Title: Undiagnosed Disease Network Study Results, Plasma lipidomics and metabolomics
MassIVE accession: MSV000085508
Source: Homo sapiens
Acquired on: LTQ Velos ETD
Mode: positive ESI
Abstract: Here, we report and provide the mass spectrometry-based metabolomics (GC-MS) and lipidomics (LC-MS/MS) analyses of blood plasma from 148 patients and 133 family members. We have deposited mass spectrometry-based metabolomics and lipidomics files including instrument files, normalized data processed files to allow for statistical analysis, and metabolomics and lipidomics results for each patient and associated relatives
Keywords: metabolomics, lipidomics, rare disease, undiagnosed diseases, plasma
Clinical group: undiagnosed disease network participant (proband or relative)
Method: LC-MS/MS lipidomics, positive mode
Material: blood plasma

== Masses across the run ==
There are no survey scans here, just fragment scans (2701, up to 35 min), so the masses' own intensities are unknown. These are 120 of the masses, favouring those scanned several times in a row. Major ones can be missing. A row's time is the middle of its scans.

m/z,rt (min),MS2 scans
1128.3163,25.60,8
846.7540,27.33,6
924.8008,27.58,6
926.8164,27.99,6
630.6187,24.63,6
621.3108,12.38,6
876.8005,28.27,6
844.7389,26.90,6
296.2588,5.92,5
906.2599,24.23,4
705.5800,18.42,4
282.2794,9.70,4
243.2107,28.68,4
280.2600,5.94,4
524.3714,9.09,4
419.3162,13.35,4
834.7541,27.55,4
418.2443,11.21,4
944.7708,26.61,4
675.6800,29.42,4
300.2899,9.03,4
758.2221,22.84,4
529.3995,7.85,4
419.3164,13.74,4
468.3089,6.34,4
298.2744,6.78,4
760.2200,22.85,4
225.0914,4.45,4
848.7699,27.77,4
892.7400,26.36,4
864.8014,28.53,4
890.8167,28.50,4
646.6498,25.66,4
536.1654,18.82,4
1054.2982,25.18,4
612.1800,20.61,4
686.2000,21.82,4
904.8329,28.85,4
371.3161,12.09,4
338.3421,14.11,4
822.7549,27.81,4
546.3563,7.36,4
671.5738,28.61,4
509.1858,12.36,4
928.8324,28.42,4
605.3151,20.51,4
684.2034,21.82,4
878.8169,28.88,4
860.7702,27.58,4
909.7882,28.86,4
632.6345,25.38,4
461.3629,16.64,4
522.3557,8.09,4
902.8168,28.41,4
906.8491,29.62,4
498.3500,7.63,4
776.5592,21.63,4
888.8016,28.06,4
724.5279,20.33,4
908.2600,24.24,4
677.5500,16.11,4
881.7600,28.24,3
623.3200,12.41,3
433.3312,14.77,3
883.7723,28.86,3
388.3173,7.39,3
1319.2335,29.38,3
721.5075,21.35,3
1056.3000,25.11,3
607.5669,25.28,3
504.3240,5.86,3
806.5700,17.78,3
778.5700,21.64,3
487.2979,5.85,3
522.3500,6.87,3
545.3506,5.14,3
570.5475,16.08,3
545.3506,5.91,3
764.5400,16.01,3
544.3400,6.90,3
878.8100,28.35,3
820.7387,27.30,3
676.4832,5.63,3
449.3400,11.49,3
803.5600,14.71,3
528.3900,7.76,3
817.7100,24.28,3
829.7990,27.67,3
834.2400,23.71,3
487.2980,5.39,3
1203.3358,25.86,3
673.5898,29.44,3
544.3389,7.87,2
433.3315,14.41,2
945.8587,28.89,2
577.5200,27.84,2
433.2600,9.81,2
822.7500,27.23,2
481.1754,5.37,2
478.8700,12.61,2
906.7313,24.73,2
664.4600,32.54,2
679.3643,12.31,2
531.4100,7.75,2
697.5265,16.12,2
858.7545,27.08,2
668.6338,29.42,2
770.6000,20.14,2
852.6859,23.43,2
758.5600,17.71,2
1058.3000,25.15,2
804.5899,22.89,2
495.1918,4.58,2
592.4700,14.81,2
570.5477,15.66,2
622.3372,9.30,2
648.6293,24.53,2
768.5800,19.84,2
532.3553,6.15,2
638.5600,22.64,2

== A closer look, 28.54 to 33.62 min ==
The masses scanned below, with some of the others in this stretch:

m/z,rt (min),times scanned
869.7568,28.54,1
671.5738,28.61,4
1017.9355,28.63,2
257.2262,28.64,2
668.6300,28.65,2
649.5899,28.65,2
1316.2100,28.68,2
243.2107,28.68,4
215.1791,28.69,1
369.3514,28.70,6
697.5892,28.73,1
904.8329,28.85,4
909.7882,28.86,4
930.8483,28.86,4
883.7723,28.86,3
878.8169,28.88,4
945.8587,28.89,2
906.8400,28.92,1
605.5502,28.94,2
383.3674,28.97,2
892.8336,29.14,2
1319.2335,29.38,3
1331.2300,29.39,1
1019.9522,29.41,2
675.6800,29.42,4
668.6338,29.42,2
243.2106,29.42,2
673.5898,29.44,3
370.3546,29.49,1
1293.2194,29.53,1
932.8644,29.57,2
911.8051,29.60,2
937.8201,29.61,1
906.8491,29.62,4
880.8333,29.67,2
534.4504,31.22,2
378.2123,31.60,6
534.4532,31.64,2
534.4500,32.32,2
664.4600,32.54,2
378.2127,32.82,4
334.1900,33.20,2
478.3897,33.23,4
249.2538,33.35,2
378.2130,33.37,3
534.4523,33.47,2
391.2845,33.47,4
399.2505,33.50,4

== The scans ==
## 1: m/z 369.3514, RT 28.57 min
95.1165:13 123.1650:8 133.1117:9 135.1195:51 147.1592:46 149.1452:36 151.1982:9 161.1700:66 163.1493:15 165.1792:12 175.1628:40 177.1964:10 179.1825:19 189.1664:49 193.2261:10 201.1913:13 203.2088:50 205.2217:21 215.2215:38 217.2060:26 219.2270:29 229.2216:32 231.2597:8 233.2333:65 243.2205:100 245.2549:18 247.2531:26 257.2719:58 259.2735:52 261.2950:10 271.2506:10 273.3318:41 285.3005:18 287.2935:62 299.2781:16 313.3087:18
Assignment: Ion formula C27H45+; adduct and structure open. This scan alone may not settle the call. Some main peaks are unassigned, so the spectrum may be mixed.

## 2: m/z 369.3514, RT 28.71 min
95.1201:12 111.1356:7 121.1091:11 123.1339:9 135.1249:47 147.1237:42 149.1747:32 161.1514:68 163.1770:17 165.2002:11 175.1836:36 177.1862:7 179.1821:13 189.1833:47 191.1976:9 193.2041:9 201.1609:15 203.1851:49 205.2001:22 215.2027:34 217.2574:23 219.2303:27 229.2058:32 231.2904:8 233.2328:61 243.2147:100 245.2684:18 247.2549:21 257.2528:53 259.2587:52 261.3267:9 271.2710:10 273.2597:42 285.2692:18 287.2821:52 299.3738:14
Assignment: Ion formula C27H45+; adduct and structure open. This scan alone may not settle the call. Some main peaks are unassigned, so the spectrum may be mixed.

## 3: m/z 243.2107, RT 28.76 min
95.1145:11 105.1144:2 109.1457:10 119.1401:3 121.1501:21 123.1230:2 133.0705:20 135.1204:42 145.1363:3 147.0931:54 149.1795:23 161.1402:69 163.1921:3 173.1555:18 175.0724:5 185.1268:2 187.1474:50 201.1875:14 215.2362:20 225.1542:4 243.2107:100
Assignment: Mass differences fit C4H8 to 187.1474. Ion formula C18H27+; adduct and structure open. This scan alone may not settle the call. Some main peaks are unassigned, so the spectrum may be mixed.

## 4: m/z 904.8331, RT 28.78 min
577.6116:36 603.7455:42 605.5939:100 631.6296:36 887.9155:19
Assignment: Ion formula C57H110NO6+; adduct and structure open. This scan alone may not settle the call.

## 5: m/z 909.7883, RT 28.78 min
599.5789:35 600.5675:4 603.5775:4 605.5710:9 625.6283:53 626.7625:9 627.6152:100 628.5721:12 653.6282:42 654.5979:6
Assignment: Ion formula C57H106NaO6+; adduct and structure open. This scan alone may not settle the call.

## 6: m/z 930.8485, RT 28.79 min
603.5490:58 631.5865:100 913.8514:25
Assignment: Tentative composition C59H112NO6+.

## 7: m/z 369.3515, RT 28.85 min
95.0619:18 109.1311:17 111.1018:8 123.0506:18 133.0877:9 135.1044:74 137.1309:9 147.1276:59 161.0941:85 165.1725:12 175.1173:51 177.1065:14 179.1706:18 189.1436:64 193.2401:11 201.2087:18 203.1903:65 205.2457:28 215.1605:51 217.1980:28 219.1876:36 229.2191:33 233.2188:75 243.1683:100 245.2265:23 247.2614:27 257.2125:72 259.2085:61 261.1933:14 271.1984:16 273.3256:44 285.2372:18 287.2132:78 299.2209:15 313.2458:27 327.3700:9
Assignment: Ion formula C27H45+; adduct and structure open. This scan alone may not settle the call. Some main peaks are unassigned, so the spectrum may be mixed.

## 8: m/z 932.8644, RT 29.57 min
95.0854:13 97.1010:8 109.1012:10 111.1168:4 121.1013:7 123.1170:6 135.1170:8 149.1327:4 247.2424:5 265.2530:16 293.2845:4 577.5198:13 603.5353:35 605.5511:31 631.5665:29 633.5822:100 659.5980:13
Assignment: Level 3: TG 56:2 | C59H110O6 | [M+NH4]+.

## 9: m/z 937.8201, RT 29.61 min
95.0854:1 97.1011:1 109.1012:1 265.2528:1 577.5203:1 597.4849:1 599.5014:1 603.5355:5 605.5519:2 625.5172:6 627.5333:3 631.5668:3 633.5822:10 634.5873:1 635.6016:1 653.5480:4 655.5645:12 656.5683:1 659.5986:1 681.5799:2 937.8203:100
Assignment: Elutes with scan 8, and together they fit one molecule, C59H110O6, as [M+NH4]+ there and [M+Na]+ here. The ion is then C59H110NaO6+.

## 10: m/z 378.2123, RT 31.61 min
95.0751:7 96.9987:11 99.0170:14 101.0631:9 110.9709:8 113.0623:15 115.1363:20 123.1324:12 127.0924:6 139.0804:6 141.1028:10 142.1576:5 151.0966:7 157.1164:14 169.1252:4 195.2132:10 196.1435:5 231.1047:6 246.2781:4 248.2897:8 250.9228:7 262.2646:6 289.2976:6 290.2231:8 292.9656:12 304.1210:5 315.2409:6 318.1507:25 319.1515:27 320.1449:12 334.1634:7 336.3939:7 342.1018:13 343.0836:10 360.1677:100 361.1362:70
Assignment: By mass alone: 151.0966 C6H15O4+, 141.1028 C7H13N2O+.

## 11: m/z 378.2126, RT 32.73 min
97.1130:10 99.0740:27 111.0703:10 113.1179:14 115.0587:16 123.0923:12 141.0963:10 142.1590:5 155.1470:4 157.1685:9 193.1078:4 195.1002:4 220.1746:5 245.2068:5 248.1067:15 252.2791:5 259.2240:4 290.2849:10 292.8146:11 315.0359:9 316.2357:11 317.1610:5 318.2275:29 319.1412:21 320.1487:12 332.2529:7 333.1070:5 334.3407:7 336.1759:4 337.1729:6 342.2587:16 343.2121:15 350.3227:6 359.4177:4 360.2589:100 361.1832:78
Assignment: By mass alone: 142.1590 C9H20N+, 123.0923 C7H11N2+.

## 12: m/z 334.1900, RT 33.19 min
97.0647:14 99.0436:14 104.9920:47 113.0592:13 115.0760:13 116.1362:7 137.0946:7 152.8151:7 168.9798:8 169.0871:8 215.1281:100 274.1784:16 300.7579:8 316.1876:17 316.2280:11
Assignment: By mass alone: 115.0760 C6H11O2+, 97.0647 C6H9O+.

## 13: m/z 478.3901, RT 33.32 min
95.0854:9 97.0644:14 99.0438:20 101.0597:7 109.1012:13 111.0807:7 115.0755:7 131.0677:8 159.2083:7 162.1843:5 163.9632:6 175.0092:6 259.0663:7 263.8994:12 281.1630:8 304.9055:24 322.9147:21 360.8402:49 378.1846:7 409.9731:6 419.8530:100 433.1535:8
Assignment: Tentative composition C29H52NO4+. This scan alone may not settle the call. Some main peaks are unassigned, so the spectrum may be mixed.

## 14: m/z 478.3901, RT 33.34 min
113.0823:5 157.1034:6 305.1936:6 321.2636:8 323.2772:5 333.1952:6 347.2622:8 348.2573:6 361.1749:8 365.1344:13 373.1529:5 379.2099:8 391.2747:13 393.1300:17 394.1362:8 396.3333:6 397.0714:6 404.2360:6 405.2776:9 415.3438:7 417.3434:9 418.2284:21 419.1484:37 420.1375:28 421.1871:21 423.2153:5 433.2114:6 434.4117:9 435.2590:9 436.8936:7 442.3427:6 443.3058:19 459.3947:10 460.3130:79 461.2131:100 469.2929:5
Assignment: Tentative composition C29H52NO4+. This scan alone may not settle the call.

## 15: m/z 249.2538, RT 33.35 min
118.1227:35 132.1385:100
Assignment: By mass alone: 132.1385 C7H18NO+, 118.1227 C6H16NO+.

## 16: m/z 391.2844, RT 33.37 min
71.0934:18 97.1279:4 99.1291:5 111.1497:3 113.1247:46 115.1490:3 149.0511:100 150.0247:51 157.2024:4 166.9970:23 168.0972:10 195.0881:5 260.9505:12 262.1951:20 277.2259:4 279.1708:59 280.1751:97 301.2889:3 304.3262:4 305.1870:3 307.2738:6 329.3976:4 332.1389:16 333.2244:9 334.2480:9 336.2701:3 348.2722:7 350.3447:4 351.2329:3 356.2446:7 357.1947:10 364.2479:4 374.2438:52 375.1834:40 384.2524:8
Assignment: Ion formula C24H39O4+; adduct and structure open. This scan alone may not settle the call. Some main peaks are unassigned, so the spectrum may be mixed.

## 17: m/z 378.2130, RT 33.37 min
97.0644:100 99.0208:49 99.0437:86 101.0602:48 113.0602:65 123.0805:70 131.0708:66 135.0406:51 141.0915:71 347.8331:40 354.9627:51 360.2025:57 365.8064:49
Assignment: Mass differences fit H2O to 360.2025. Tentative composition C17H32NO8+. The call may need more than this one scan. Confidence 0.52.

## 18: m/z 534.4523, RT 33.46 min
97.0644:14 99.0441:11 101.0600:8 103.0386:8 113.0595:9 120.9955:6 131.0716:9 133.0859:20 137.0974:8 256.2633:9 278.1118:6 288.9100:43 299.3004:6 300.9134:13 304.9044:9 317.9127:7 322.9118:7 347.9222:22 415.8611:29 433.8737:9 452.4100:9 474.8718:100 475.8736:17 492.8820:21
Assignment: By mass alone: 133.0859 C6H13O3+, 113.0595 C6H9O2+, 103.0386 C4H7O3+, 101.0600 C5H9O2+, 99.0441 C5H7O2+. Often a marker: 133.0859 (polyethylene glycol unit); isomers are possible.

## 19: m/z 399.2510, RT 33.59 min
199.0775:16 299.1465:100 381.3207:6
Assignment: Ion formula C18H40O7P+; adduct and structure open. This scan alone may not settle the call. Some main peaks are unassigned, so the spectrum may be mixed.

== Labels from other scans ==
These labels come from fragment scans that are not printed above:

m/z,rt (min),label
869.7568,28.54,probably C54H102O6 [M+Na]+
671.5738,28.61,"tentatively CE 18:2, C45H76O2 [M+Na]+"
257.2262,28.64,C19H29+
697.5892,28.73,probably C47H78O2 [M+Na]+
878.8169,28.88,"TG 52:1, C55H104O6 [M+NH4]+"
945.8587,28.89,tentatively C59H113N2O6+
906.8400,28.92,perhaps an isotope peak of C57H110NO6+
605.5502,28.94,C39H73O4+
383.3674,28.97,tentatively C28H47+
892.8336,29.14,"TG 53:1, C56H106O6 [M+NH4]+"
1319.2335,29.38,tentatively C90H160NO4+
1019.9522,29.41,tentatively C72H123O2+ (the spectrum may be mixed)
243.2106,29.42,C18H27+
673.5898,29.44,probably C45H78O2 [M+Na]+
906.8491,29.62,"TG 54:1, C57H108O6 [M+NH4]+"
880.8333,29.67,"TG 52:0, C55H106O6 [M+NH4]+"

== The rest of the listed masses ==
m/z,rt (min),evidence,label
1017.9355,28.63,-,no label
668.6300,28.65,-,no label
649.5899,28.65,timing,probably [M+H]+ of the molecule that gives 671.5738 (tentatively CE 18:2)
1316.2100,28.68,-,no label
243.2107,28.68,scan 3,probably C18H27+ (the spectrum may be mixed)
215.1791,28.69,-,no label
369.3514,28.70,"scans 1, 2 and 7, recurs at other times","probably C27H45+ (the spectrum may be mixed) (perhaps background, or a peak's tail)"
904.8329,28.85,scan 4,probably C57H110NO6+
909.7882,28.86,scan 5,probably C57H106NaO6+
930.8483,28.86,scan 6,tentatively C59H112NO6+
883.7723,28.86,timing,probably [M+Na]+ of the molecule that gives 878.8169 (TG 52:1)
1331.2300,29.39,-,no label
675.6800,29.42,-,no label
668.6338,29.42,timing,probably [M+NH4]+ of the molecule that gives 673.5898 (C45H78O2)
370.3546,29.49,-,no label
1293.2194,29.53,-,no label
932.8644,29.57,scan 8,"TG 56:2, C59H110O6 [M+NH4]+"
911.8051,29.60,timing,probably [M+Na]+ of the molecule that gives 906.8491 (TG 54:1)
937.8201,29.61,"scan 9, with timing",probably [M+Na]+ of the molecule that gives 932.8644 (TG 56:2)
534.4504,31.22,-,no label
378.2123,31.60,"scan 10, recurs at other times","no label (perhaps background, or a peak's tail)"
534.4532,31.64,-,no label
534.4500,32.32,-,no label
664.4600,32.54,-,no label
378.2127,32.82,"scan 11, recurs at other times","no label (perhaps background, or a peak's tail)"
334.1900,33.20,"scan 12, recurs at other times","no label (perhaps background, or a peak's tail)"
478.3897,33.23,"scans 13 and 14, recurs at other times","tentatively C29H52NO4+ (the spectrum may be mixed) (perhaps background, or a peak's tail)"
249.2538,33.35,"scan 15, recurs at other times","no label (perhaps background, or a peak's tail)"
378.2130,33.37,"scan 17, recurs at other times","tentatively C17H32NO8+ (perhaps background, or a peak's tail)"
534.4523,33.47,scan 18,no label
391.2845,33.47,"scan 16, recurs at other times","probably C24H39O4+ (the spectrum may be mixed) (perhaps background, or a peak's tail)"
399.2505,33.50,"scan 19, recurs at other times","probably C18H40O7P+ (the spectrum may be mixed) (perhaps background, or a peak's tail)"

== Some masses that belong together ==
- At 28.61 min, 2 masses probably come from one molecule, tentatively CE 18:2 (C45H76O2): 671.5738 [M+Na]+ and 649.5899 [M+H]+.
- At 28.88 min, 2 masses probably come from one molecule, TG 52:1 (C55H104O6): 878.8169 [M+NH4]+ and 883.7723 [M+Na]+.
- At 29.44 min, 2 masses probably come from one molecule, C45H78O2: 673.5898 [M+Na]+ and 668.6338 [M+NH4]+.
- At 29.57 min, 2 masses probably come from one molecule, TG 56:2 (C59H110O6): 932.8644 [M+NH4]+ and 937.8201 [M+Na]+.
- At 29.62 min, 2 masses probably come from one molecule, TG 54:1 (C57H108O6): 906.8491 [M+NH4]+ and 911.8051 [M+Na]+.